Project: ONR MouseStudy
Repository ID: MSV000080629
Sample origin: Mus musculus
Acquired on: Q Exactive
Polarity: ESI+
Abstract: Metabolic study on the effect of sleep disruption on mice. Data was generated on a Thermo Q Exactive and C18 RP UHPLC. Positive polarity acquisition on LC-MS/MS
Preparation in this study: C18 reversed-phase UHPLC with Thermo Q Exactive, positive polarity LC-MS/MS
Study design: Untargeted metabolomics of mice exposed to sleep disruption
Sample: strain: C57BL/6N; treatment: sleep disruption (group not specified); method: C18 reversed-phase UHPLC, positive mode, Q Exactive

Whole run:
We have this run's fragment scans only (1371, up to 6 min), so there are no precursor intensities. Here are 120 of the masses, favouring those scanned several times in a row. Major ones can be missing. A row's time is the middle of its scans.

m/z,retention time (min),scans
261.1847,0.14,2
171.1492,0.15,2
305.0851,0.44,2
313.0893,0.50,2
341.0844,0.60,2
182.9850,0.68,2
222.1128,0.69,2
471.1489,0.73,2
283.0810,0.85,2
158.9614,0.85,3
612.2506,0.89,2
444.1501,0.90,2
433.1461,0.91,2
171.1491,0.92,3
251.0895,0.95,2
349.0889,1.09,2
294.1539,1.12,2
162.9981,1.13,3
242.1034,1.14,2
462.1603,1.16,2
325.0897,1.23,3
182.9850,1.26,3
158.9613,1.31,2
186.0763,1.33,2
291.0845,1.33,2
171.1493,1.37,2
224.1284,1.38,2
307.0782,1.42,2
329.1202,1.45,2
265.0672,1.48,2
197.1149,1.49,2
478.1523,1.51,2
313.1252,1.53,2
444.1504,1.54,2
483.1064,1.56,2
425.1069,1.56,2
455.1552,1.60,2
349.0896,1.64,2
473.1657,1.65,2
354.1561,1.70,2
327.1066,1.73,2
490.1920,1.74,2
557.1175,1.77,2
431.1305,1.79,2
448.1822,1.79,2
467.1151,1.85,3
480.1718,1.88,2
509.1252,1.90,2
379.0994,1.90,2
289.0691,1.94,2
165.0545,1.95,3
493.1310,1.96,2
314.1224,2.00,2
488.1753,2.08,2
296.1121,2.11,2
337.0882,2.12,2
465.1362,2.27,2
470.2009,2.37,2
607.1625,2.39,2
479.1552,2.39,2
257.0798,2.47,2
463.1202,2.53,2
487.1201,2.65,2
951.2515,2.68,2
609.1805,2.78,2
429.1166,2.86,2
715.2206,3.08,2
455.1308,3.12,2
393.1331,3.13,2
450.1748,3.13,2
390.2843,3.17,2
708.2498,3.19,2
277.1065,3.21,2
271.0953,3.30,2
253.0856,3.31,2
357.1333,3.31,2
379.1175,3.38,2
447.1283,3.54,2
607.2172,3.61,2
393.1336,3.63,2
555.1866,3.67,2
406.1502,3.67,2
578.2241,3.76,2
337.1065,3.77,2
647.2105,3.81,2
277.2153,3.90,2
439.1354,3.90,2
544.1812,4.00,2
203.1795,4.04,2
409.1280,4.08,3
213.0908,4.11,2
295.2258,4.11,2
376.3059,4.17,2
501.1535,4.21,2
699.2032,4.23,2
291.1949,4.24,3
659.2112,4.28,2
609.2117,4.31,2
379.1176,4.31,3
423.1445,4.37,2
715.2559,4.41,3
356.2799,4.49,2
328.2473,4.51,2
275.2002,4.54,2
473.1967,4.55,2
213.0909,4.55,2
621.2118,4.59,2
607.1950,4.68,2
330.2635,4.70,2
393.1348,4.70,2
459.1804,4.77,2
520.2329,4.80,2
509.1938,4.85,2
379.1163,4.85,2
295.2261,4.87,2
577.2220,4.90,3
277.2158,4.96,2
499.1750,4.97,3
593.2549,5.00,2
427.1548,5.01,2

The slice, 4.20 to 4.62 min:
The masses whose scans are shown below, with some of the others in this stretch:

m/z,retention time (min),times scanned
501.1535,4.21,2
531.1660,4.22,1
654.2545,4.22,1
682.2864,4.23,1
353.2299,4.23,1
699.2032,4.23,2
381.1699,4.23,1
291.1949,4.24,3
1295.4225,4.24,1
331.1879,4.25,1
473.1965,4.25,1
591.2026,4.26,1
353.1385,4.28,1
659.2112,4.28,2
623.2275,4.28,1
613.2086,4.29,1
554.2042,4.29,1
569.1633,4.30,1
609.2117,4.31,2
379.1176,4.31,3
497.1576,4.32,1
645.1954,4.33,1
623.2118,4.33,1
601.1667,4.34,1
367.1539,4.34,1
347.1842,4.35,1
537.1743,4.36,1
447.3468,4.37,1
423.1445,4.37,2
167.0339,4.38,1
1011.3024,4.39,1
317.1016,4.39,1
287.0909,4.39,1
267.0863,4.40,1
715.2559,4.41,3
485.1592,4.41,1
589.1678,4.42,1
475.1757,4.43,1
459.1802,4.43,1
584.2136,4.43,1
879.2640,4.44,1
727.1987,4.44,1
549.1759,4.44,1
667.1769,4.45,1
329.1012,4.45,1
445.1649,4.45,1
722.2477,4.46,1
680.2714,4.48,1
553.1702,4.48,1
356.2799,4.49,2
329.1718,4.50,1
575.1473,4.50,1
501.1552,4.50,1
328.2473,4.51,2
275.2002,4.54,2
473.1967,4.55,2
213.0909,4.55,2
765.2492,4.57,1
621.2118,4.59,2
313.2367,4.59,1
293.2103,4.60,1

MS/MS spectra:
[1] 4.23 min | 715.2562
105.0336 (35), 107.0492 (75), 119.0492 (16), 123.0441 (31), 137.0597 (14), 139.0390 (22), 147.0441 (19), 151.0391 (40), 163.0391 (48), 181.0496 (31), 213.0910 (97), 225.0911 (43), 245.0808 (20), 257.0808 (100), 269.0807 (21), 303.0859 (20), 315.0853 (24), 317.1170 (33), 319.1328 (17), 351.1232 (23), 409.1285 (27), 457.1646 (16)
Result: Tentative composition C43H39O10+.

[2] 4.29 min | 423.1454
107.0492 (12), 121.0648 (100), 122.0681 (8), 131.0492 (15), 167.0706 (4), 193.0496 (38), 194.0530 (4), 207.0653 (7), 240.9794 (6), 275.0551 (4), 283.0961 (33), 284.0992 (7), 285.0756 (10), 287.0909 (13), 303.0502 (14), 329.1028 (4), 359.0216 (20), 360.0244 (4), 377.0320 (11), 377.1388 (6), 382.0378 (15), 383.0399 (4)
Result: C24H23O7+; most likely C24H22O7 as [M+H]+. No structure assigned. A better scan would help confirm this.

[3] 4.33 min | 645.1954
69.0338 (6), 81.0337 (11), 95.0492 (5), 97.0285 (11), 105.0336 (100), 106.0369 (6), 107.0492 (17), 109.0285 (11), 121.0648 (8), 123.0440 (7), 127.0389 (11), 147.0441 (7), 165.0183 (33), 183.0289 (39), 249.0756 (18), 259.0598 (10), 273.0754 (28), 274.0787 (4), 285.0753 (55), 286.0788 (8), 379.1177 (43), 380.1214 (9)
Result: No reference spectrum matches. Formula candidates: C35H33O12+, score 0.29. Low-mass fragments fit 69.0338 C4H5O+.

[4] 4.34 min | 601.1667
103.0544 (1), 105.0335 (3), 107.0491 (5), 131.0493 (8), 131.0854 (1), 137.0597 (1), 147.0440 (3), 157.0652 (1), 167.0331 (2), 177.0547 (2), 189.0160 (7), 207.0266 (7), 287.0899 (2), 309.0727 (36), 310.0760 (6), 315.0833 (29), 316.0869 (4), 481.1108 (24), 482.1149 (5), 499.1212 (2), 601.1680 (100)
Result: Tentative composition C31H30NaO11+.

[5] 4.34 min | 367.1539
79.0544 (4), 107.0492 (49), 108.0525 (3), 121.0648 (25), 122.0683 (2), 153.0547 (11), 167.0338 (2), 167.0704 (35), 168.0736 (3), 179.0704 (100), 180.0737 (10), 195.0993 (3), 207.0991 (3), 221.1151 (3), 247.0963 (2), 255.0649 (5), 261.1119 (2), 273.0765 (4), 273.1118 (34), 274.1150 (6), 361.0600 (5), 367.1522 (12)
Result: Tentative composition C22H23O5+.

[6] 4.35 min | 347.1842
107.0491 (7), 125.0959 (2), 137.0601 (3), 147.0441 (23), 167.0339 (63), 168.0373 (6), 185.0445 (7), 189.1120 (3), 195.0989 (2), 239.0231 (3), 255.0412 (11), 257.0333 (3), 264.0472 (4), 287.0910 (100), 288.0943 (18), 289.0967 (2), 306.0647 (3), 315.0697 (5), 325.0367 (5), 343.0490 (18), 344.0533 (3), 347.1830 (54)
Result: Tentative composition C20H27O5+. Much of the strong signal is not assigned to this ion.

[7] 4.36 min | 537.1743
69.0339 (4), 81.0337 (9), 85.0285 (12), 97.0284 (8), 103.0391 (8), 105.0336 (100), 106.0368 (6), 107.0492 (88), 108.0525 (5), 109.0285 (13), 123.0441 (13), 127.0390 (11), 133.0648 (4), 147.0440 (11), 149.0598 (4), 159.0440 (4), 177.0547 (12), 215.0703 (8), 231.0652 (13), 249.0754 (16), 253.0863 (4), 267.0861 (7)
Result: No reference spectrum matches. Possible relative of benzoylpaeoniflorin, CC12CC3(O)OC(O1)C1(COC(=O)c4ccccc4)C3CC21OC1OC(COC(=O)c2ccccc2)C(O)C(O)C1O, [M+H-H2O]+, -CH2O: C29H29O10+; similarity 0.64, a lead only. Formula candidates: C29H29O10+, score 0.29. Low-mass fragments fit 103.0391 C4H7O3+, 85.0285 C4H5O2+.

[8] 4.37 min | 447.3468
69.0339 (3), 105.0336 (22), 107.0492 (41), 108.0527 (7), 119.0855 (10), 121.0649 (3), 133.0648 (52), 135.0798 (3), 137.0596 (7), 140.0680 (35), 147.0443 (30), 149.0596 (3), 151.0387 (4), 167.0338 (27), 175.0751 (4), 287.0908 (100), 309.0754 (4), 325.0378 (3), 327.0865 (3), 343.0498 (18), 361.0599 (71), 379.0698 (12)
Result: Tentative composition C28H47O4+. Much of the strong signal is not assigned to this ion.

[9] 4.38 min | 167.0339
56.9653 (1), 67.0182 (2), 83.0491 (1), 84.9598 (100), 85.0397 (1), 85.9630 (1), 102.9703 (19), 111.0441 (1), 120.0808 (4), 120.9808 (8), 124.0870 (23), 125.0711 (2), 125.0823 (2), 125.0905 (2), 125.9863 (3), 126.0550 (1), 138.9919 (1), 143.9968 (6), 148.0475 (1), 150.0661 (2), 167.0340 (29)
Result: Probably not a sample metabolite as such: calcium adduct ion, CaC3H10N3ONa+.

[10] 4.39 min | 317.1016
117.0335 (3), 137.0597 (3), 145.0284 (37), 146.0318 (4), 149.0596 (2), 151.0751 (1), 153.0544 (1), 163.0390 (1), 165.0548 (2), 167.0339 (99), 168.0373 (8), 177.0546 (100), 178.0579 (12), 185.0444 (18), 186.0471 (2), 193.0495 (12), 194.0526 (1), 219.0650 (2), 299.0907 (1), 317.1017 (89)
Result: Level 3: related to the [M+H]+ ion of 2',3-Dihydroxy-4,4',6'-Trimethoxychalcone, COc1cc(O)c(C(=O)C=Cc2ccc(OC)c(O)c2)c(OC)c1, with -CH2 (-14.0157 Da). That gives C17H16O6 ([M+H]+). Most simply one CH2 fewer (demethylated form or lower homolog), position undetermined. The scaffold is a hypothesis.

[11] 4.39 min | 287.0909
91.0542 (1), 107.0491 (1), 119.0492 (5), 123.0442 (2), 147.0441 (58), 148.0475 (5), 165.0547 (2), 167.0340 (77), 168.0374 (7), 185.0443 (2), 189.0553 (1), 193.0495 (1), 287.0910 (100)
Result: Neutral formula C16H14O5 ([M+H]+); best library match Sakuranetin, SMILES c1cc(O)ccc1C1CC(=O)c2c(O)cc(OC)cc2O1. Isomers are not excluded. (Flavonoids)

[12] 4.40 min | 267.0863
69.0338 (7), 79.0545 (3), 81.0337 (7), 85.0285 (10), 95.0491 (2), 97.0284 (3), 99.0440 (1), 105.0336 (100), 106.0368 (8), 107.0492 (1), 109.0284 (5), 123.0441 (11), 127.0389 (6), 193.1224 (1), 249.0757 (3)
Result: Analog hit: 4,6-O-Benzylidene-D-glucopyranose | OC1OC2COC(c3ccccc3)OC2C(O)C1O | [M+H]+ | delta -2.0157 | -H2. Ion C13H15O6+, neutral C13H14O6. The formula is firmer than the structure.

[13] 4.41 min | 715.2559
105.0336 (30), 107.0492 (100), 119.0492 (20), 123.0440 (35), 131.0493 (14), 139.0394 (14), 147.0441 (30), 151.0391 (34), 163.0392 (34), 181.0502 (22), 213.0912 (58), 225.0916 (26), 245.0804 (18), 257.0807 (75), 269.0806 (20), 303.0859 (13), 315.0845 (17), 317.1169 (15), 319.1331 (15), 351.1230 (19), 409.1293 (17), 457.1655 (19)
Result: Tentative composition C43H39O10+.

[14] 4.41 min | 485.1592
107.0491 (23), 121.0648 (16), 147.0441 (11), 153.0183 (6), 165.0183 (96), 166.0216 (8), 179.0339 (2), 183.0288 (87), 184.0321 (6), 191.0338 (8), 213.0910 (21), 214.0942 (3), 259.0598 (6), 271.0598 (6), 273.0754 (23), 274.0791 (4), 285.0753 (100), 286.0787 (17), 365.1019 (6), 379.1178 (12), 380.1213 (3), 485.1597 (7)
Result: Tentative composition C29H25O7+.

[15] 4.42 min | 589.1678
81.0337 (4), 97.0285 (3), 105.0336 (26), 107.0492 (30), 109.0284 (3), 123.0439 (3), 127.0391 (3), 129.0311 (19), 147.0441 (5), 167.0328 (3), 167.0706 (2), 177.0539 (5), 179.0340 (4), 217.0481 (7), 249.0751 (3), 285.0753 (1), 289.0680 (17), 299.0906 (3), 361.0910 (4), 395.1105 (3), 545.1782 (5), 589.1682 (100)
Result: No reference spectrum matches. Formula candidates: C25H34O14P+, score 0.22. Neutral losses: CO2 to 545.1782.

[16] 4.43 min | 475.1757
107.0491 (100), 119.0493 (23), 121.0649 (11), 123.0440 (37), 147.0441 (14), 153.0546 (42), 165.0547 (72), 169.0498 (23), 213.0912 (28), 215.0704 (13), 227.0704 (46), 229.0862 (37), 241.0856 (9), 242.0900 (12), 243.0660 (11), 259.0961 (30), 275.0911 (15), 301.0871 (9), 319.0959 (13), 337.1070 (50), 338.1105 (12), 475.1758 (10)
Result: Tentative composition C28H27O7+.
Structure candidates for C28H26O7 [M+H]+, most likely first: Oc1ccc(CCc2cc(Oc3cccc(CCc4cc(O)c(O)c(O)c4)c3)c(O)cc2O)cc1: 0.15; neocalyxin A, COc1cc2c(c3c1C(=O)CC(c1ccc(O)cc1)O3)C1CC(CCc3ccc(O)cc3)OC1O2: 0.09; Oc1ccc(CCc2cc(Oc3cc(CCc4cccc(O)c4)cc(O)c3O)c(O)cc2O)cc1: 0.06; Oc1cccc(CCc2cc(Oc3cccc(CCc4cc(O)c(O)c(O)c4)c3)c(O)cc2O)c1: 0.05; Oc1ccc(CCc2cc(O)c(Oc3cc(CCc4cccc(O)c4)c(O)cc3O)c(O)c2)cc1: 0.03; not listed: 0.62

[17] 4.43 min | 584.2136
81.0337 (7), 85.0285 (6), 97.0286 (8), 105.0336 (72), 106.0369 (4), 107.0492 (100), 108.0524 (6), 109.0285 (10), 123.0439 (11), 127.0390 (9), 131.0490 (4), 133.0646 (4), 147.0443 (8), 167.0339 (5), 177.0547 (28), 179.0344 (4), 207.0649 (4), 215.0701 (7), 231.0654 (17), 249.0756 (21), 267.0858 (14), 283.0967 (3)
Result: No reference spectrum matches. Formula candidates: C30H34NO11+, score 0.19. Low-mass fragments fit 85.0285 C4H5O2+.

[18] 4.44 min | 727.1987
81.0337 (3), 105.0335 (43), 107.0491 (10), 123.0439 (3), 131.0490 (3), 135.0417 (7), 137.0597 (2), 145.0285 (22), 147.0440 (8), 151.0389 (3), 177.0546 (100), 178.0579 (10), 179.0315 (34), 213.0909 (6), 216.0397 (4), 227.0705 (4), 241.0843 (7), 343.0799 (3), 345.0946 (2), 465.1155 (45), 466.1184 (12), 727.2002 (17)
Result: Tentative composition C37H36NaO14+.

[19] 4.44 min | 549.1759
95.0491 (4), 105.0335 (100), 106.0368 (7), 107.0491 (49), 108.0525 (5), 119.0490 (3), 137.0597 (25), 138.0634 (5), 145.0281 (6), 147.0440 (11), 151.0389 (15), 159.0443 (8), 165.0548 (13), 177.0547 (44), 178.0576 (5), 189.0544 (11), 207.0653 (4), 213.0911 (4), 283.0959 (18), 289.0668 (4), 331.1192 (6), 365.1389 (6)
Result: Tentative composition C30H29O10+.

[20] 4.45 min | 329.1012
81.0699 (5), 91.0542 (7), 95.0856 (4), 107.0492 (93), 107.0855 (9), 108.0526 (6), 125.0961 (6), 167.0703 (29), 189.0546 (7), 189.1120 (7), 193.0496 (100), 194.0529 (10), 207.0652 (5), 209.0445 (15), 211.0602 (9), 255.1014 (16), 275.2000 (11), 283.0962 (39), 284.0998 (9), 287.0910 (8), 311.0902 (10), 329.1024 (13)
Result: Composition C18H17O6+; not identified further.

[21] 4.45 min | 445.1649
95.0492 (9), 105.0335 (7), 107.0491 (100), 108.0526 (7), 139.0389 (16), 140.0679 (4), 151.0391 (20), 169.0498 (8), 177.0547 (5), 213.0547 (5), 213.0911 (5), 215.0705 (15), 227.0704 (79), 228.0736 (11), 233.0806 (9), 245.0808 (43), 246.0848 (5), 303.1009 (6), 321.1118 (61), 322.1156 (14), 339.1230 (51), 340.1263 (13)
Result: Tentative composition C27H25O6+.

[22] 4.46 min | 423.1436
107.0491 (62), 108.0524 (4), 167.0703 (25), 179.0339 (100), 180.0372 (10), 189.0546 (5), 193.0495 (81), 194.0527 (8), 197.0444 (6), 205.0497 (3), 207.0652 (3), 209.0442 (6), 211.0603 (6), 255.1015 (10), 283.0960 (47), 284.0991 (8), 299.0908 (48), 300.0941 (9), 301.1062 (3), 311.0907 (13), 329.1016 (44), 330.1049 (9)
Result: C24H23O7+; most likely C24H22O7 as [M+H]+. No structure assigned.

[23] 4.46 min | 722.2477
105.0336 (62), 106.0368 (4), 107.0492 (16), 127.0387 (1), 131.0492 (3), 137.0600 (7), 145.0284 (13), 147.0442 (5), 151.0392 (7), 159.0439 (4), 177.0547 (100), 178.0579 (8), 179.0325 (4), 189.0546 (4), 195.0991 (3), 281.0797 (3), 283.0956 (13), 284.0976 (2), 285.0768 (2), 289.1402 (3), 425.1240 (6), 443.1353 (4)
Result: Tentative composition C37H40NO14+. This ion alone may not settle the call.

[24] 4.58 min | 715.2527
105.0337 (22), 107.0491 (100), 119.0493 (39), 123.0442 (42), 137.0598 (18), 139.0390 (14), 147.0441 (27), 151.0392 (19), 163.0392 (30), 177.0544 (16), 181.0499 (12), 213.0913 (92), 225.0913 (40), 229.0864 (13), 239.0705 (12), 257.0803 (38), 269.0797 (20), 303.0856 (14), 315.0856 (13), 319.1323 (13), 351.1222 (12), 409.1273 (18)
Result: Tentative composition C43H39O10+.

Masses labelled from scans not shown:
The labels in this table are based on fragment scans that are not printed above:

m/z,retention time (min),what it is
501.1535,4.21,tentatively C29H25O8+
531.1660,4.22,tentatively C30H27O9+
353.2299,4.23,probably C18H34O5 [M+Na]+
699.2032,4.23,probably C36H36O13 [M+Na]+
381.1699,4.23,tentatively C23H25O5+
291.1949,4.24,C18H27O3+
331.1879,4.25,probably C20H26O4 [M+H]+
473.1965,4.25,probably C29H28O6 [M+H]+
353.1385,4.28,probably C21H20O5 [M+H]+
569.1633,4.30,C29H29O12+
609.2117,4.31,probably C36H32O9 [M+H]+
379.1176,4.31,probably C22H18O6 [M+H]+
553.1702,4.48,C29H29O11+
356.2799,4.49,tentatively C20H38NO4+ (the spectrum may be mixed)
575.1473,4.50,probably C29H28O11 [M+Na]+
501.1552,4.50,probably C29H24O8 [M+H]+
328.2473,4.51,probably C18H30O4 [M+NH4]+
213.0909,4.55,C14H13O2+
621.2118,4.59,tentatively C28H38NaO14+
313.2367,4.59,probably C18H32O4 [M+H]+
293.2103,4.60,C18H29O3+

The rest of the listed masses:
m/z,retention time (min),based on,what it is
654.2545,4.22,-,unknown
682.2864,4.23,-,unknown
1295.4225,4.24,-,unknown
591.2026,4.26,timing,probably [M+H-H2O]+ of the molecule that gives 609.2117 (C36H32O9)
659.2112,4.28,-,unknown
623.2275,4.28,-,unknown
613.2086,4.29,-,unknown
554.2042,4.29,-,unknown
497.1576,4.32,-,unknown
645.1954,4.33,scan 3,unknown
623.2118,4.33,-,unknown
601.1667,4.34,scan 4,tentatively C31H30NaO11+
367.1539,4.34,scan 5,tentatively C22H23O5+
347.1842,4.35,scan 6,tentatively C20H27O5+ (the spectrum may be mixed)
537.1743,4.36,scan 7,unknown
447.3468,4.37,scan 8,tentatively C28H47O4+ (the spectrum may be mixed)
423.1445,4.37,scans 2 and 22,probably C24H22O7 [M+H]+
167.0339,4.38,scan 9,probably a calcium adduct ion
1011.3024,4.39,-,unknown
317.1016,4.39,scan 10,probably C17H16O6 [M+H]+
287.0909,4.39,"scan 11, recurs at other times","putatively Sakuranetin, C16H14O5 [M+H]+ (perhaps background, or a peak's tail)"
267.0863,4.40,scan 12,probably C13H14O6 [M+H]+
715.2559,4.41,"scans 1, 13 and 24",tentatively C43H39O10+
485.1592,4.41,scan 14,tentatively C29H25O7+
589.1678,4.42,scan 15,unknown
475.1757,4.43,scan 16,tentatively C28H27O7+
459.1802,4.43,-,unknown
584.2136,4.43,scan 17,unknown
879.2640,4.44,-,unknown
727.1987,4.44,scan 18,tentatively C37H36NaO14+
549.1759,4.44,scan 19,tentatively C30H29O10+
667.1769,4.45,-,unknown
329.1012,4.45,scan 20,C18H17O6+
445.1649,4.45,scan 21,tentatively C27H25O6+
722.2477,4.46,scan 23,tentatively C37H40NO14+
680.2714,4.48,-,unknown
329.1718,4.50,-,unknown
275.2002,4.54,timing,probably [M+H-2H2O]+ of the molecule that gives 328.2473 (C18H30O4)
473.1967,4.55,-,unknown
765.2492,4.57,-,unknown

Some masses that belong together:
- At 4.31 min, 2 masses probably come from one molecule, C36H32O9: 609.2117 [M+H]+ and 591.2026 [M+H-H2O]+.
- At 4.51 min, 2 masses probably come from one molecule, C18H30O4: 328.2473 [M+NH4]+ and 275.2002 [M+H-2H2O]+.